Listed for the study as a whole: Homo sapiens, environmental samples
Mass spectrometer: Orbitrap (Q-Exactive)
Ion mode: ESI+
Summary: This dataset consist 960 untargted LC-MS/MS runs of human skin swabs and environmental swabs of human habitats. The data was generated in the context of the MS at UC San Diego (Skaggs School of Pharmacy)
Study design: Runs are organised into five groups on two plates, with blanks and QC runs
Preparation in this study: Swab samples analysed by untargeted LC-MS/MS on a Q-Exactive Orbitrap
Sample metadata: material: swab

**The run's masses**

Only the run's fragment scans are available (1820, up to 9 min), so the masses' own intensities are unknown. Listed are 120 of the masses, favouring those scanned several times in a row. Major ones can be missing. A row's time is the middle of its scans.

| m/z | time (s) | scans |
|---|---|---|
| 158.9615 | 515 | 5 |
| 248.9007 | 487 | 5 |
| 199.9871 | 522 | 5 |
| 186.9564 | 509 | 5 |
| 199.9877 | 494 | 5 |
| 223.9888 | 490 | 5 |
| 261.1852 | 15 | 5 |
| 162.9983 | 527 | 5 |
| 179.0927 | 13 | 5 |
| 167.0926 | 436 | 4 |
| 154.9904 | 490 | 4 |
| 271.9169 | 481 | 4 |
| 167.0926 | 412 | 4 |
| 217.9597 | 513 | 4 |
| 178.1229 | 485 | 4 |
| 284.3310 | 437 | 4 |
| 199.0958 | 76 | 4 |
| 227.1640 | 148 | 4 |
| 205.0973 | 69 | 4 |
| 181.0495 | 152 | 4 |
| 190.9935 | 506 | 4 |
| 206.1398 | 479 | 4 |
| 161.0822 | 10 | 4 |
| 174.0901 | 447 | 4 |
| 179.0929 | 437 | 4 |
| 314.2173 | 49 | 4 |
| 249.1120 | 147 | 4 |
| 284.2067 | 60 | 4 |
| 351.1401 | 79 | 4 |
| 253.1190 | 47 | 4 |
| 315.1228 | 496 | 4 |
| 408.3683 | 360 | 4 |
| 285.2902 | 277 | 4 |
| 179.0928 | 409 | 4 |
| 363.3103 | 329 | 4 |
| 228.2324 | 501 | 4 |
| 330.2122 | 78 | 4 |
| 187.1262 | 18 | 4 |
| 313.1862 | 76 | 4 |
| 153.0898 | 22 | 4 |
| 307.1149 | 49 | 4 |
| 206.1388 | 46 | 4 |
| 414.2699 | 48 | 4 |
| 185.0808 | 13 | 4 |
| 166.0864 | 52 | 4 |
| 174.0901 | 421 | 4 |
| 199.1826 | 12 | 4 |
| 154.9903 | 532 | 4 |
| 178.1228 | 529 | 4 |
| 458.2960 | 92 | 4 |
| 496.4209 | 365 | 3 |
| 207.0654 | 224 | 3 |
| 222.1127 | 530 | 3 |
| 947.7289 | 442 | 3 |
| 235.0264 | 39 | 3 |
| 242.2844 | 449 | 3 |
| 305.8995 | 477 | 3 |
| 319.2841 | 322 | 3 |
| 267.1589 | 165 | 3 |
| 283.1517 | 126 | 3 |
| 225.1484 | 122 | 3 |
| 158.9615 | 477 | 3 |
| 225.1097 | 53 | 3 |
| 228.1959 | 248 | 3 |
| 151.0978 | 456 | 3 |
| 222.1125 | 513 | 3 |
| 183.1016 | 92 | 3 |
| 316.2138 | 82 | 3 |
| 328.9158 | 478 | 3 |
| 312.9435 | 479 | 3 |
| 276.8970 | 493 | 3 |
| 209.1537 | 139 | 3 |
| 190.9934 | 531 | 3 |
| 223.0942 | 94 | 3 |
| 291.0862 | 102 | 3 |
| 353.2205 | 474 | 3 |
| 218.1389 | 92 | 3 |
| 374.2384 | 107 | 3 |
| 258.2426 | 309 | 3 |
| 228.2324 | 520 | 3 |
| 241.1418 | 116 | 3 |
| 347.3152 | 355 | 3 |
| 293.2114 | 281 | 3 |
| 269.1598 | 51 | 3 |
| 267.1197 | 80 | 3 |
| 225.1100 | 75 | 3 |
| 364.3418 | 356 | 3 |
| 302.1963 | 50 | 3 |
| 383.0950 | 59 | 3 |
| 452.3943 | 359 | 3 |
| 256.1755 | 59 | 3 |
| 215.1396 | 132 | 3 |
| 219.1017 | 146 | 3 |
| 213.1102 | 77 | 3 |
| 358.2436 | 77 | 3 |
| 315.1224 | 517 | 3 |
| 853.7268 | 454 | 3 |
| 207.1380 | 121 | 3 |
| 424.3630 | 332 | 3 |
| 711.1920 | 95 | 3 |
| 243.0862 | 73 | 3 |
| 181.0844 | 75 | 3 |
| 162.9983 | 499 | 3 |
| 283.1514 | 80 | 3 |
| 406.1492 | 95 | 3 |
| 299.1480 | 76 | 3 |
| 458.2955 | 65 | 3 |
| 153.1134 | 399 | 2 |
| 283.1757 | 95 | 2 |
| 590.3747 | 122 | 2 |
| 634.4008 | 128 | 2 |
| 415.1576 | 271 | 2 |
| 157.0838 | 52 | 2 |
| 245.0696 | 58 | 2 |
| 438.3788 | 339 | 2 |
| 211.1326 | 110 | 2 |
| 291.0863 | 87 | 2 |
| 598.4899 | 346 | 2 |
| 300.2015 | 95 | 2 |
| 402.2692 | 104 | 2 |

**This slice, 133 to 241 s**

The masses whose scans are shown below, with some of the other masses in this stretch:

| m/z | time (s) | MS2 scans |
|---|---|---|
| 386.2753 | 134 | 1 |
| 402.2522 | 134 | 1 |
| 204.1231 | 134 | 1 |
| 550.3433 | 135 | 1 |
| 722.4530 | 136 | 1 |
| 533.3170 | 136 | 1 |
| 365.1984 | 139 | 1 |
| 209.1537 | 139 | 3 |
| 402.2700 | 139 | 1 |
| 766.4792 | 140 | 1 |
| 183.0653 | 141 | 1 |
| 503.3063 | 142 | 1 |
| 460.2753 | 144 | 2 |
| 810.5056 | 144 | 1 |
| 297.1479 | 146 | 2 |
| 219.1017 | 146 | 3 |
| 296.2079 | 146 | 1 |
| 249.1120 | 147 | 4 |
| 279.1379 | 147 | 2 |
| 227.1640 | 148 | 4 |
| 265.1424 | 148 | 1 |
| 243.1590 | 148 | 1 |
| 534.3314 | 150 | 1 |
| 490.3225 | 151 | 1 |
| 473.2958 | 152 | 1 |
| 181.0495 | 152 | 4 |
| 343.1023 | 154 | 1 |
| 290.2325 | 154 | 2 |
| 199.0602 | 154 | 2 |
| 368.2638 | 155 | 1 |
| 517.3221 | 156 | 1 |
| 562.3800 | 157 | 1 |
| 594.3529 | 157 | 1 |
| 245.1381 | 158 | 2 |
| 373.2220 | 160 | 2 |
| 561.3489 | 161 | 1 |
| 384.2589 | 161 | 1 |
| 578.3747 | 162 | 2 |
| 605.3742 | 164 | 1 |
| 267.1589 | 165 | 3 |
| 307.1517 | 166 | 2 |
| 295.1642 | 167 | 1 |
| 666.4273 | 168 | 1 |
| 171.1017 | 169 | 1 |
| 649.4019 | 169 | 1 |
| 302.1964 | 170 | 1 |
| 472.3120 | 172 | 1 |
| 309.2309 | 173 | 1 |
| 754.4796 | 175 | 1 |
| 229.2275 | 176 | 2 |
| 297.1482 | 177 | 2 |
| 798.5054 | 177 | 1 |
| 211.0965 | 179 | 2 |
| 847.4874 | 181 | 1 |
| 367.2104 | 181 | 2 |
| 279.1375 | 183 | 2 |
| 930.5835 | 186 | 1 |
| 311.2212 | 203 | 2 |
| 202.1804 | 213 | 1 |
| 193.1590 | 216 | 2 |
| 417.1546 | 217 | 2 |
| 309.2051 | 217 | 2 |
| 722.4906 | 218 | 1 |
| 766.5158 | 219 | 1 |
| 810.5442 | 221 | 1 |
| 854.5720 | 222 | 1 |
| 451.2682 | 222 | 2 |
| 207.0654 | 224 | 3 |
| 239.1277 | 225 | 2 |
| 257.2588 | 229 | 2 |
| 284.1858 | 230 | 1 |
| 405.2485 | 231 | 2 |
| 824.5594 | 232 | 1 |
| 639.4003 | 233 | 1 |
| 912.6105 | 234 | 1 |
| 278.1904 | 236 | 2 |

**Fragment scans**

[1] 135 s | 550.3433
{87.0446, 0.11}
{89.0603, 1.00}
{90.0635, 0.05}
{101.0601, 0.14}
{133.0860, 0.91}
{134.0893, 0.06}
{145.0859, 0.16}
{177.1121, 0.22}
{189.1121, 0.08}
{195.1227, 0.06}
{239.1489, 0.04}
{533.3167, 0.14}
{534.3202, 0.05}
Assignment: Tentatively OCCOCCOCCOCC(COCCOCCO)(COCCOCCO)COCCOCCO or a related isomer (C23H48O13, [M+NH4]+). (p = 0.51).
Annotated peaks: 87.0446 C4H7O2+; 89.0603 C4H9O2+; 101.0601 C5H9O2+; 145.0859 C7H13O3+; 177.1121 C8H17O4+; 189.1121 C9H17O4+; 195.1227 C8H19O5+; 239.1489 C10H23O6+; 533.3167 C23H49O13+ (loss of NH3)

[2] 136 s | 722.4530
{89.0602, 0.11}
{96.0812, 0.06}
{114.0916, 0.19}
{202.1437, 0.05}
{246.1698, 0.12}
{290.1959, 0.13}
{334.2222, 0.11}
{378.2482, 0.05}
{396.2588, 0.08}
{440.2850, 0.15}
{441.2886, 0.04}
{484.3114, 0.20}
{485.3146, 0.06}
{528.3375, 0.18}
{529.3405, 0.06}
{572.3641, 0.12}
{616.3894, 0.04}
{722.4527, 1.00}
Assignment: Tentative composition C32H68NO16+. (p = 0.56).
Annotated peaks: 89.0602 C4H9O2+; 96.0812 C6H10N+; 114.0916 C6H12NO+; 202.1437 C10H20NO3+; 246.1698 C12H24NO4+; 290.1959 C14H28NO5+; 334.2222 C16H32NO6+; 378.2482 C18H36NO7+; 396.2588 C18H38NO8+; 440.2850 C20H42NO9+; 484.3114 C22H46NO10+; 528.3375 C24H50NO11+; 572.3641 C26H54NO12+; 616.3894 C28H58NO13+; 722.4527 C32H68NO16+ precursor
Structure candidates for C32H67NO16 [M+H]+, most likely first: OCCOCCOCCOCCOCCOCCOCCOCCNCCOCCOCCOCCOCCOCCOCCOCCO (0.11); OCCOCCOCCOCCOCCOCCN(CCOCCOCCOCCOCCO)CCOCCOCCOCCOCCO (in silico) (0.03); not listed (0.86)

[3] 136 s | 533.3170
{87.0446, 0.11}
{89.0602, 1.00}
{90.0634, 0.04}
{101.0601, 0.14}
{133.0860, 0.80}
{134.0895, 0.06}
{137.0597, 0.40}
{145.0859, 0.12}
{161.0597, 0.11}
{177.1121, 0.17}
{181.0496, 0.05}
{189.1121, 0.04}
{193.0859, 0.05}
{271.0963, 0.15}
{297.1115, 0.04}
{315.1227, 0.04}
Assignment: Appears at about the same time as scan 1, and together they fit one molecule, C23H48O13, as [M+NH4]+ there and [M+H]+ here. That would make the ion C23H49O13+.
Annotated peaks: 87.0446 C4H7O2+; 89.0602 C4H9O2+; 101.0601 C5H9O2+; 137.0597 C8H9O2+; 145.0859 C7H13O3+; 161.0597 C10H9O2+; 177.1121 C8H17O4+; 181.0496 C9H9O4+; 189.1121 C9H17O4+; 193.0859 C11H13O3+; 271.0963 C16H15O4+

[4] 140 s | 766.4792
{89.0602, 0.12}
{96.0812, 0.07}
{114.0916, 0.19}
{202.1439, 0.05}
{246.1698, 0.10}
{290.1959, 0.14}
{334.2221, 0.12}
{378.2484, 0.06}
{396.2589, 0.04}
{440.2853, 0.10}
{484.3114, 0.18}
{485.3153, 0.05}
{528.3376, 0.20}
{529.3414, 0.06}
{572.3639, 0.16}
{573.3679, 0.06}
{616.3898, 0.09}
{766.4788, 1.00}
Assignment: Small ions: 114.0916 C6H12NO+, 96.0812 C6H10N+, 89.0602 C4H9O2+. Possible markers: 89.0602 (polyethylene glycol unit). Formula: undetermined. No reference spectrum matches.

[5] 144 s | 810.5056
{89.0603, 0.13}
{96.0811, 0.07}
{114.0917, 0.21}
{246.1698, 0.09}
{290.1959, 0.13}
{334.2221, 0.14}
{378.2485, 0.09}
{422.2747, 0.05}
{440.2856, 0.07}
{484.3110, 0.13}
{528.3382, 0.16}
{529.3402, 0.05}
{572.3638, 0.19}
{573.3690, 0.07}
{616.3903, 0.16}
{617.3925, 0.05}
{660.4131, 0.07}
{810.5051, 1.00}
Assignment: Small ions: 114.0917 C6H12NO+, 96.0811 C6H10N+, 89.0603 C4H9O2+. Possible markers: 89.0603 (polyethylene glycol unit). Formula: undetermined. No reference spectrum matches.

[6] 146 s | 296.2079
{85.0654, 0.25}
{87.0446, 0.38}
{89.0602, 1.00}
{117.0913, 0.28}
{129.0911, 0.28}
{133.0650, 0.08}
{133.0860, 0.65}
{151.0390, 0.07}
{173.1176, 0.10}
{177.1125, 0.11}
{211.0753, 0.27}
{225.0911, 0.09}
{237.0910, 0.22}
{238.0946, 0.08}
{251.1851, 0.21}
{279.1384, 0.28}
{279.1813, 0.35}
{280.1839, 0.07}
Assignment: Precursor loses NH3 to 279.1813. Small ions: 117.0913 C6H13O2+, 89.0602 C4H9O2+, 87.0446 C4H7O2+, 85.0654 C5H9O+. Possible markers: 89.0602 (polyethylene glycol unit). Tentative formulas, best first: C13H30NO6+, score 0.39. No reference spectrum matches.

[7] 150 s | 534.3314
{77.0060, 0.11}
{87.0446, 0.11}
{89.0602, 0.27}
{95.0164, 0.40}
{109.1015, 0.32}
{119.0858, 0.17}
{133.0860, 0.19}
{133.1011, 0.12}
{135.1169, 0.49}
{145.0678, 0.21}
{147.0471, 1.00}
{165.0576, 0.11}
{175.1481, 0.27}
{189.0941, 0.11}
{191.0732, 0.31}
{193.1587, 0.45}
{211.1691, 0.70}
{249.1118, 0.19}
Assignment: Small ions: 135.1169 C10H15+, 119.0858 C9H11+, 109.1015 C8H13+, 89.0602 C4H9O2+, 87.0446 C4H7O2+. Possible markers: 89.0602 (polyethylene glycol unit). Formula: undetermined. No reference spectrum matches.

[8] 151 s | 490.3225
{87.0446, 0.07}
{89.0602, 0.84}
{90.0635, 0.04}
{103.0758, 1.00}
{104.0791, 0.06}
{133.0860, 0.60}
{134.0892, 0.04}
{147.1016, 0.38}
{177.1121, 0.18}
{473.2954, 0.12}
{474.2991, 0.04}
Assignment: Likely COCCOCCOCCOCCOCCOCCOCCOCCOCCOCCO (C21H44O11, [M+NH4]+). (p = 0.75). Class: Organooxygen compounds.
Annotated peaks: 87.0446 C4H7O2+; 89.0602 C4H9O2+; 103.0758 C5H11O2+ (*CCOCCOC); 147.1016 C7H15O3+ (*CCOCCOCCOC); 177.1121 C8H17O4+; 473.2954 C21H45O11+ (loss of NH3)
Structure candidates for C21H44O11 [M+NH4]+, most likely first: COCCOCCOCCOCCOCCOCCOCCOCCOCCOCCO (0.75); not listed (0.25)

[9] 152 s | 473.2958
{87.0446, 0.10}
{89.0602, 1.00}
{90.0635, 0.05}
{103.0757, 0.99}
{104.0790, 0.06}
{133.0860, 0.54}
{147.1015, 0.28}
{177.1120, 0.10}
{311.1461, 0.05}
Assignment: Comes out with scan 8, and together they fit one molecule, C21H44O11, as [M+NH4]+ there and [M+H]+ here. The ion is then C21H45O11+.
Annotated peaks: 87.0446 C4H7O2+; 89.0602 C4H9O2+; 103.0757 C5H11O2+; 147.1015 C7H15O3+; 177.1120 C8H17O4+

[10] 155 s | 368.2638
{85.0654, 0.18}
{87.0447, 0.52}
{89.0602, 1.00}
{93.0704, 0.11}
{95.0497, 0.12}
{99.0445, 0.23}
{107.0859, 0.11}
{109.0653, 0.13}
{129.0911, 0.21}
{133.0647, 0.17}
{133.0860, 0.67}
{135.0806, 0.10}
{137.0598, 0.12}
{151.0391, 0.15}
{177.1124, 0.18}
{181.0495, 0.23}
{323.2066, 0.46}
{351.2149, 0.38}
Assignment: Composition C17H38NO7+; not identified further. This ion alone may not settle the call. (p = 0.91).
Annotated peaks: 85.0654 C5H9O+; 87.0447 C4H7O2+; 89.0602 C4H9O2+; 93.0704 C7H9+; 95.0497 C6H7O+; 99.0445 C5H7O2+; 107.0859 C8H11+; 109.0653 C7H9O+; 129.0911 C7H13O2+; 133.0647 C9H9O+; 135.0806 C9H11O+; 137.0598 C8H9O2+; 151.0391 C8H7O3+; 177.1124 C8H17O4+; 323.2066 C15H31O7+ (loss of C2H7N)

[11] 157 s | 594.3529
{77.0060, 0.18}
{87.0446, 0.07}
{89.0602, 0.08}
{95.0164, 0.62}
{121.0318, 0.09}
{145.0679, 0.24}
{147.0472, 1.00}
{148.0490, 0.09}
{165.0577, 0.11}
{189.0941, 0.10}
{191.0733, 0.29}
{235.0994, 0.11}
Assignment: Small ions: 89.0602 C4H9O2+, 87.0446 C4H7O2+. Formula: undetermined. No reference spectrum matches.

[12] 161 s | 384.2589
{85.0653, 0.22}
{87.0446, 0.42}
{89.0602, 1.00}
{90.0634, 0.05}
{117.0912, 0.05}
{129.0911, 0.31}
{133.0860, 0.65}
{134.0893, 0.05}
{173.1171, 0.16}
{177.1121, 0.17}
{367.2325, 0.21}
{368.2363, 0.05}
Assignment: C17H38NO8+; most likely C17H34O8 as [M+NH4]+. No structure assigned. (p = 0.96).
Annotated peaks: 85.0653 C5H9O+; 87.0446 C4H7O2+; 89.0602 C4H9O2+; 117.0912 C6H13O2+; 129.0911 C7H13O2+; 173.1171 C9H17O3+; 177.1121 C8H17O4+; 367.2325 C17H35O8+ (loss of NH3)
Structure candidates for C17H34O8 [M+NH4]+, most likely first: C=CCOCCOCCOCCOCCOCCOCCOCCO (0.25); 1,4,7,10,13,16,19,22-octaoxacyclopentacosane, C1COCCOCCOCCOCCOCCOCCOCCOC1 (0.05); not listed (0.70)

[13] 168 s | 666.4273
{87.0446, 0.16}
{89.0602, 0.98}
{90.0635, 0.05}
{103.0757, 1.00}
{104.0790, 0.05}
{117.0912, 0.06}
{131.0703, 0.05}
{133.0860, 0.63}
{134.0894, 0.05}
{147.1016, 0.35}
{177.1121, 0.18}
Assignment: Likely COCCOCCOCCOCCOCCOCCOCCOCCOCCOCCOCCOCCOCCOCCO (C29H60O15, [M+NH4]+). (p = 0.72). Class: Organooxygen compounds.
Annotated peaks: 87.0446 C4H7O2+; 89.0602 C4H9O2+; 103.0757 C5H11O2+ (*CCOCCOC); 117.0912 C6H13O2+; 131.0703 C6H11O3+; 147.1016 C7H15O3+ (*CCOCCOCCOC); 177.1121 C8H17O4+
Structure candidates for C29H60O15 [M+NH4]+, most likely first: COCCOCCOCCOCCOCCOCCOCCOCCOCCOCCOCCOCCOCCOCCO (0.72); not listed (0.28)

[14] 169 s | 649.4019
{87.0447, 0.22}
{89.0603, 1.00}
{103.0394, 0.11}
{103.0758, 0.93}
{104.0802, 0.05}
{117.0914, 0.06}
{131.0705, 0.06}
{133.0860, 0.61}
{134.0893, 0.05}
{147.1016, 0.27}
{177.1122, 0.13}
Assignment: Comes out with scan 13, and together they fit one molecule, C29H60O15, as [M+NH4]+ there and [M+H]+ here. Tentatively COCCOCCOCCOCCOCCOCCOCCOCCOCCOCCOCCOCCOCCOCCO (C29H60O15, [M+H]+). (p = 0.69).
Annotated peaks: 87.0447 C4H7O2+; 89.0603 C4H9O2+; 103.0394 C4H7O3+; 103.0758 C5H11O2+; 117.0914 C6H13O2+; 131.0705 C6H11O3+; 147.1016 C7H15O3+; 177.1122 C8H17O4+
Structure candidates for C29H60O15 [M+H]+, most likely first: COCCOCCOCCOCCOCCOCCOCCOCCOCCOCCOCCOCCOCCOCCO (0.69); not listed (0.31)

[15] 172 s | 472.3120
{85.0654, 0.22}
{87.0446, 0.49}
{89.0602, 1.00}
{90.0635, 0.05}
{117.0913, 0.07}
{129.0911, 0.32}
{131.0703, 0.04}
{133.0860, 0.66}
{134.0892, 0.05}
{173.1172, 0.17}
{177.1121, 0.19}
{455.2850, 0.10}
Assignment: C21H46NO10+; most likely C21H42O10 as [M+NH4]+. No structure assigned. (p = 0.97). Class: Organooxygen compounds.
Annotated peaks: 85.0654 C5H9O+; 87.0446 C4H7O2+; 89.0602 C4H9O2+; 117.0913 C6H13O2+; 129.0911 C7H13O2+; 131.0703 C6H11O3+; 173.1172 C9H17O3+; 177.1121 C8H17O4+; 455.2850 C21H43O10+ (loss of NH3)
Structure candidates for C21H42O10 [M+NH4]+, most likely first: C=CCOCCOCCOCCOCCOCCOCCOCCOCCOCCO (0.46); not listed (0.54)

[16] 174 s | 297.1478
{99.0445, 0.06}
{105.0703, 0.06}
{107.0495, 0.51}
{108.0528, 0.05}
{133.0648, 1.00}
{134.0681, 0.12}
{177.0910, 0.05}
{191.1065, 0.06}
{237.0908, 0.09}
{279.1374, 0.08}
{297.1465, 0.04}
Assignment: Level 3: related to the [M+H-H2O]+ ion of Enterolactone, O=C1OCC(Cc2cccc(O)c2)C1Cc1cccc(O)c1, with +CH4 (+16.0313 Da). That gives C19H21O3+. The link is tentative.
Annotated peaks: 105.0703 C8H9+; 107.0495 C7H7O+; 133.0648 C9H9O+; 279.1374 C19H19O2+ (loss of H2O); 297.1465 C19H21O3+ precursor

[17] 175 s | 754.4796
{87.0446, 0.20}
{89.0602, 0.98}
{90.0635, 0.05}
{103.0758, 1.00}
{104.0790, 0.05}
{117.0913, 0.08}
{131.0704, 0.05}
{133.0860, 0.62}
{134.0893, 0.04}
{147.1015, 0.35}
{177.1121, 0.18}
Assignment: C33H72NO17+; most likely C33H68O17 as [M+NH4]+. No structure assigned. (p = 0.94). Class: Organooxygen compounds.
Annotated peaks: 87.0446 C4H7O2+; 89.0602 C4H9O2+; 103.0758 C5H11O2+; 117.0913 C6H13O2+; 131.0704 C6H11O3+; 147.1015 C7H15O3+; 177.1121 C8H17O4+
Structure candidates for C33H68O17 [M+NH4]+, most likely first: COCCOCCOCCOCCOCCOCCOCCOCCOCCOCCOCCOCCOCCOCCOCCOCCO (0.48); not listed (0.52)

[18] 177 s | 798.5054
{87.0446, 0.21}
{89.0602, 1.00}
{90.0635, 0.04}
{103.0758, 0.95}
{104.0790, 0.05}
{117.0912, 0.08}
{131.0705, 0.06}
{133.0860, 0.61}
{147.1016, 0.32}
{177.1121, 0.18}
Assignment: C35H76NO18+; most likely C35H72O18 as [M+NH4]+. No structure assigned. (p = 0.93). Class: Organooxygen compounds.
Annotated peaks: 87.0446 C4H7O2+; 89.0602 C4H9O2+; 103.0758 C5H11O2+; 117.0912 C6H13O2+; 131.0705 C6H11O3+; 147.1016 C7H15O3+; 177.1121 C8H17O4+
Structure candidates for C35H72O18 [M+NH4]+, most likely first: COCCOCCOCCOCCOCCOCCOCCOCCOCCOCCOCCOCCOCCOCCOCCOCCOCCO (0.45); COCCOCCOCCOCCOCC(COCCOCCOCCOCCOC)(COCCOCCOCCOCCOC)COCC(O)CO (0.04); not listed (0.51)

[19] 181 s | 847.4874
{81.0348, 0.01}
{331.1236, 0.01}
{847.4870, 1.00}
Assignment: Tentative composition C37H76NaO19+. This ion alone may not settle the call.

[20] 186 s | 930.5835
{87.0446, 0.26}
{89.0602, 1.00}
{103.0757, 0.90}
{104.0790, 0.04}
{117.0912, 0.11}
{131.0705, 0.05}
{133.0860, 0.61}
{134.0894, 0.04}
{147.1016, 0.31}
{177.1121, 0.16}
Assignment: C41H88NO21+; most likely C41H84O21 as [M+NH4]+. No structure assigned. (p = 0.81).
Annotated peaks: 87.0446 C4H7O2+; 89.0602 C4H9O2+; 103.0757 C5H11O2+; 117.0912 C6H13O2+; 131.0705 C6H11O3+; 147.1016 C7H15O3+; 177.1121 C8H17O4+
Structure candidates for C41H84O21 [M+NH4]+, most likely first: COCCOCCOCCOCCOCCOCCOCCOCCOCCOCCOCCOCCOCCOCCOCCOCCOCCOCCOCCOCCO (0.49); not listed (0.51)

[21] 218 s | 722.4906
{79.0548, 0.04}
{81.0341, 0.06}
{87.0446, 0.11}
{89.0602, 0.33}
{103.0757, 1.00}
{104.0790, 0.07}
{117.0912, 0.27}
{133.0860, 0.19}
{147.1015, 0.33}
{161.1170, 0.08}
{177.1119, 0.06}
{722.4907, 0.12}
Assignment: Small ions: 117.0912 C6H13O2+, 103.0757 C5H11O2+, 89.0602 C4H9O2+, 87.0446 C4H7O2+, 81.0341 C5H5O+. Possible markers: 89.0602 (polyethylene glycol unit). Formula: undetermined. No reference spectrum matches.

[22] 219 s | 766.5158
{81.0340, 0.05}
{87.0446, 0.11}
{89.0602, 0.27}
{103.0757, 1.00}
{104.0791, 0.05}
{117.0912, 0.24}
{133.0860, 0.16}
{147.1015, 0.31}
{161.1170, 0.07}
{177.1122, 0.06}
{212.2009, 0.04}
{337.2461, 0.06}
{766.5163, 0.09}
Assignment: Small ions: 117.0912 C6H13O2+, 103.0757 C5H11O2+, 89.0602 C4H9O2+, 87.0446 C4H7O2+, 81.0340 C5H5O+. Possible markers: 89.0602 (polyethylene glycol unit). Formula: undetermined. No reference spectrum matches.

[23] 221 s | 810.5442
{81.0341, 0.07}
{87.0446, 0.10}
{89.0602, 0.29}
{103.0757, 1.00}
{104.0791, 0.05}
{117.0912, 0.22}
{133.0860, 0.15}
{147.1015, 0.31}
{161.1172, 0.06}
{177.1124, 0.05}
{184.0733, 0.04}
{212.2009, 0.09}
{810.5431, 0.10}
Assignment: Small ions: 117.0912 C6H13O2+, 103.0757 C5H11O2+, 89.0602 C4H9O2+, 87.0446 C4H7O2+, 81.0341 C5H5O+. Possible markers: 89.0602 (polyethylene glycol unit). Formula: undetermined. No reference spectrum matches.

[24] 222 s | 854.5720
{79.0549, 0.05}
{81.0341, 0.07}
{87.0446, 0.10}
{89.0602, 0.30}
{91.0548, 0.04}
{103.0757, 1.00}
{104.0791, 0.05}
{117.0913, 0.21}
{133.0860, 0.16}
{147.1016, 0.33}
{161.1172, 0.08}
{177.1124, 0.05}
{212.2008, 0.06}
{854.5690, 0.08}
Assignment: Small ions: 117.0913 C6H13O2+, 103.0757 C5H11O2+, 89.0602 C4H9O2+, 87.0446 C4H7O2+, 81.0341 C5H5O+. Possible markers: 89.0602 (polyethylene glycol unit). Formula: undetermined. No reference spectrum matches.

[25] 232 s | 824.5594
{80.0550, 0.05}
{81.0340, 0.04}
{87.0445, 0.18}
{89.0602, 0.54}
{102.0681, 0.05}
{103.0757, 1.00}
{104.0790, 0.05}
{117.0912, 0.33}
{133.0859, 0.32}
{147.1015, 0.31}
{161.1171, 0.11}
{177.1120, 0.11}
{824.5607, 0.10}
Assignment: Small ions: 117.0912 C6H13O2+, 103.0757 C5H11O2+, 89.0602 C4H9O2+, 87.0445 C4H7O2+. Possible markers: 89.0602 (polyethylene glycol unit). Formula: undetermined. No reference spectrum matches.

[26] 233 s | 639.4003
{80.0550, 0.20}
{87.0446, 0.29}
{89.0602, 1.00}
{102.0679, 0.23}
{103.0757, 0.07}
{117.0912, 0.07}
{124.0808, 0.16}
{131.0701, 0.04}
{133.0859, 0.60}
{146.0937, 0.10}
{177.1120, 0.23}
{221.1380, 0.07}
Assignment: Small ions: 117.0912 C6H13O2+, 103.0757 C5H11O2+, 89.0602 C4H9O2+, 87.0446 C4H7O2+. Possible markers: 89.0602 (polyethylene glycol unit). Formula: undetermined. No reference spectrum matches.

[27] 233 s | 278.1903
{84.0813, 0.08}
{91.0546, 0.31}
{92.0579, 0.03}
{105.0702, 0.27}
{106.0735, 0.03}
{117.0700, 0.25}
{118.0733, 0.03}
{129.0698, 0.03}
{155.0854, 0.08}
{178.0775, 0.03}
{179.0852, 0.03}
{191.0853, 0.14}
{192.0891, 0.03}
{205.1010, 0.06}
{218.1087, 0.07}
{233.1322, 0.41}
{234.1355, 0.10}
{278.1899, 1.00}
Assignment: Composition C20H24N+; not identified further. (p = 1.00). Class: Dibenzocycloheptenes.
Annotated peaks: 84.0813 C5H10N+; 91.0546 C7H7+; 105.0702 C8H9+; 117.0700 C9H9+; 129.0698 C10H9+; 155.0854 C12H11+; 179.0852 C14H11+ (loss of C6H13N); 191.0853 C15H11+ (loss of C5H13N); 205.1010 C16H13+ (loss of C4H11N); 218.1087 C17H14+•; 233.1322 C18H17+ (loss of C2H7N); 278.1899 C20H24N+ precursor

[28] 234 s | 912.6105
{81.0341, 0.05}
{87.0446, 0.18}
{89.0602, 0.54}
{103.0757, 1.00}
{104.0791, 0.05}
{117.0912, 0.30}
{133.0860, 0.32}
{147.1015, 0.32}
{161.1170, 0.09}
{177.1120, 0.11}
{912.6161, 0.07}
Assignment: Small ions: 117.0912 C6H13O2+, 103.0757 C5H11O2+, 89.0602 C4H9O2+, 87.0446 C4H7O2+. Possible markers: 89.0602 (polyethylene glycol unit). Formula: undetermined. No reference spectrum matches.

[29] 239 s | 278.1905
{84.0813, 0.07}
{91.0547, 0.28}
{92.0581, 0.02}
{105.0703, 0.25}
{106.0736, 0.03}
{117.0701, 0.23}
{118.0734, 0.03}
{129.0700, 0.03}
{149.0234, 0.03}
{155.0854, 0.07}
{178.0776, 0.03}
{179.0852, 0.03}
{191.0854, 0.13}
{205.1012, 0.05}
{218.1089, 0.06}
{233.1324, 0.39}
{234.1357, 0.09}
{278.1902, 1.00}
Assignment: Composition C20H24N+; not identified further. (p = 1.00). Class: Dibenzocycloheptenes.
Annotated peaks: 84.0813 C5H10N+; 91.0547 C7H7+; 105.0703 C8H9+; 117.0701 C9H9+; 129.0700 C10H9+; 155.0854 C12H11+; 179.0852 C14H11+ (loss of C6H13N); 191.0854 C15H11+ (loss of C5H13N); 205.1012 C16H13+ (loss of C4H11N); 218.1089 C17H14+•; 233.1324 C18H17+ (loss of C2H7N); 278.1902 C20H24N+ precursor

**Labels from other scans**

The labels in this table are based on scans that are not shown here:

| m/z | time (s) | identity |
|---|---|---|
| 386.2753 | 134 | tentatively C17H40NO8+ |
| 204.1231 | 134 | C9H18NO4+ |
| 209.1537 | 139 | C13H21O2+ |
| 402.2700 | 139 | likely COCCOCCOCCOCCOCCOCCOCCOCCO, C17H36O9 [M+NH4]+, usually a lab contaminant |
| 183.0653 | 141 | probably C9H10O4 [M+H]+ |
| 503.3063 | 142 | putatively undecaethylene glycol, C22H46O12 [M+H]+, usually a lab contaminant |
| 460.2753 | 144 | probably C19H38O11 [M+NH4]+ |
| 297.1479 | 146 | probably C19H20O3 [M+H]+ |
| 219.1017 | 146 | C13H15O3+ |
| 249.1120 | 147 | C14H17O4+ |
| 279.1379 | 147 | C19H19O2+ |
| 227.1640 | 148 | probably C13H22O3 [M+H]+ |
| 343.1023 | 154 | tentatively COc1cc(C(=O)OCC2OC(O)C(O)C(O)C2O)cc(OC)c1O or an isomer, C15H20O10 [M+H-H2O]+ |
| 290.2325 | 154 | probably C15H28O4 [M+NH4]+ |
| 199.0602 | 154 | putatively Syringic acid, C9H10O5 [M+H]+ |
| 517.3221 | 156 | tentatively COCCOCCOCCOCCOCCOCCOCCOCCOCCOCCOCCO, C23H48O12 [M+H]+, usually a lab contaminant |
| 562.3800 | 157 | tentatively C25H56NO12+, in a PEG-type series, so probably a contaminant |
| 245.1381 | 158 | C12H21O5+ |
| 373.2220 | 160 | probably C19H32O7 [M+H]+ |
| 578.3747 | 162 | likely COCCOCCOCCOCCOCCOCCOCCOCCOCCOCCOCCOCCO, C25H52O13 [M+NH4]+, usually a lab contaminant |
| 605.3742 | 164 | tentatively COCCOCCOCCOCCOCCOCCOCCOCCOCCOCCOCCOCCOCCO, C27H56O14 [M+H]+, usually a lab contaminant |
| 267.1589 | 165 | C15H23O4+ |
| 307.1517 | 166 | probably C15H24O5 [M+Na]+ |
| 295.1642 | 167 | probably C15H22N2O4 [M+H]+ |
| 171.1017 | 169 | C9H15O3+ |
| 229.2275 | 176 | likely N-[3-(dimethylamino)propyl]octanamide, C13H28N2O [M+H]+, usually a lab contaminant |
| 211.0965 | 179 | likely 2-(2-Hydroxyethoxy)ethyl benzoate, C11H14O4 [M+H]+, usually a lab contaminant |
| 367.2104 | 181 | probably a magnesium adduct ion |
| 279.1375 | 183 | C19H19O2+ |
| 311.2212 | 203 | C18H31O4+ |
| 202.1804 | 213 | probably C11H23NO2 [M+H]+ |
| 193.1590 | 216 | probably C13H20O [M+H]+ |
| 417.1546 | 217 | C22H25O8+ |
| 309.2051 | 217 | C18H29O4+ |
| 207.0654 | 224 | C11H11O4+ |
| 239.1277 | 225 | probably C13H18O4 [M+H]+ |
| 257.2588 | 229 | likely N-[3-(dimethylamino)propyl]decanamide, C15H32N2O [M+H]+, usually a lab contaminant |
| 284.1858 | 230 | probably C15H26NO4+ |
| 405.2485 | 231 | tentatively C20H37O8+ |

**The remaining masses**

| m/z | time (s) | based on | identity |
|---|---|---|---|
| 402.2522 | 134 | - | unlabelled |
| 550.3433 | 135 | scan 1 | tentatively OCCOCCOCCOCC(COCCOCCO)(COCCOCCO)COCCOCCO or an isomer, C23H48O13 [M+NH4]+, usually a lab contaminant |
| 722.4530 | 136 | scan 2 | tentatively C32H68NO16+, in a PEG-type series, so probably a contaminant |
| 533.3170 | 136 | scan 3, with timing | probably [M+H]+ of the molecule that gives 550.3433 (tentatively OCCOCCOCCOCC(COCCOCCO)(COCCOCCO)COCCOCCO or an isomer), usually a lab contaminant |
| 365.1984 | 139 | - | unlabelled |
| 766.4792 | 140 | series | likely a PEG-type polymer or detergent, in a series with steps of C2H4O |
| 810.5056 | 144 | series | likely a PEG-type polymer or detergent, in a series with steps of C2H4O |
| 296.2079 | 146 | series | likely a PEG-type polymer or detergent, in a series with steps of C2H4O |
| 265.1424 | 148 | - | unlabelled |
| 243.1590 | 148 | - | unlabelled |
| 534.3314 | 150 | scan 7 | unlabelled |
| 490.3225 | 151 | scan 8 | likely COCCOCCOCCOCCOCCOCCOCCOCCOCCOCCO, C21H44O11 [M+NH4]+, usually a lab contaminant |
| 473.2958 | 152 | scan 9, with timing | probably [M+H]+ of the molecule that gives 490.3225 (likely COCCOCCOCCOCCOCCOCCOCCOCCOCCOCCO), usually a lab contaminant |
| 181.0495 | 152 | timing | probably [M+H-H2O]+ of the molecule that gives 199.0602 (putatively Syringic acid) |
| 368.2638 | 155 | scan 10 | probably C17H38NO7+ |
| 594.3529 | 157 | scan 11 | unlabelled |
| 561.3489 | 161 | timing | probably [M+H]+ of the molecule that gives 578.3747 (likely COCCOCCOCCOCCOCCOCCOCCOCCOCCOCCOCCOCCO), usually a lab contaminant |
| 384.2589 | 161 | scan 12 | probably C17H34O8 [M+NH4]+, in a PEG-type series, so probably a contaminant |
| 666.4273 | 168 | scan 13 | likely COCCOCCOCCOCCOCCOCCOCCOCCOCCOCCOCCOCCOCCOCCO, C29H60O15 [M+NH4]+, usually a lab contaminant |
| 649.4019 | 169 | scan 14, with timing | probably [M+H]+ of the molecule that gives 666.4273 (likely COCCOCCOCCOCCOCCOCCOCCOCCOCCOCCOCCOCCOCCOCCO), usually a lab contaminant |
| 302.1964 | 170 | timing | probably [M+NH4]+ of the molecule that gives 307.1517 (C15H24O5) |
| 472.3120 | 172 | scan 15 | probably C21H42O10 [M+NH4]+, in a PEG-type series, so probably a contaminant |
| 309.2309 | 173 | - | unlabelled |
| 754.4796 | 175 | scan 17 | probably C33H68O17 [M+NH4]+, in a PEG-type series, so probably a contaminant |
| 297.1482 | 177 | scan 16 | C19H21O3+ |
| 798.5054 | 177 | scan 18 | probably C35H72O18 [M+NH4]+, in a PEG-type series, so probably a contaminant |
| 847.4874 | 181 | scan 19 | tentatively C37H76NaO19+ |
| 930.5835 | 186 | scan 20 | probably C41H84O21 [M+NH4]+, in a PEG-type series, so probably a contaminant |
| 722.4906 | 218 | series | likely a PEG-type polymer or detergent, in a series with steps of C2H4O |
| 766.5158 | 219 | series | likely a PEG-type polymer or detergent, in a series with steps of C2H4O |
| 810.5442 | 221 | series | likely a PEG-type polymer or detergent, in a series with steps of C2H4O |
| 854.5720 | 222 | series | likely a PEG-type polymer or detergent, in a series with steps of C2H4O |
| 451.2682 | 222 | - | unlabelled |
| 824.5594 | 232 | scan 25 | unlabelled |
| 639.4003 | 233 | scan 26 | unlabelled |
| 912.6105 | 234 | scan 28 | unlabelled |
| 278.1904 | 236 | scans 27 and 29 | C20H24N+ |

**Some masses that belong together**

- At 135 s, 2 masses probably come from one molecule, tentatively OCCOCCOCCOCC(COCCOCCO)(COCCOCCO)COCCOCCO or an isomer (C23H48O13), usually a lab contaminant: 550.3433 [M+NH4]+ and 533.3170 [M+H]+.
- At 151 s, 2 masses probably come from one molecule, likely COCCOCCOCCOCCOCCOCCOCCOCCOCCOCCO (C21H44O11), usually a lab contaminant: 490.3225 [M+NH4]+ and 473.2958 [M+H]+.
- At 154 s, 2 masses probably come from one molecule, putatively Syringic acid (C9H10O5): 199.0602 [M+H]+ and 181.0495 [M+H-H2O]+.
- At 162 s, 2 masses probably come from one molecule, likely COCCOCCOCCOCCOCCOCCOCCOCCOCCOCCOCCOCCO (C25H52O13), usually a lab contaminant: 578.3747 [M+NH4]+ and 561.3489 [M+H]+.
- At 166 s, 2 masses probably come from one molecule, C15H24O5: 307.1517 [M+Na]+ and 302.1964 [M+NH4]+.
- At 168 s, 2 masses probably come from one molecule, likely COCCOCCOCCOCCOCCOCCOCCOCCOCCOCCOCCOCCOCCOCCO (C29H60O15), usually a lab contaminant: 666.4273 [M+NH4]+ and 649.4019 [M+H]+.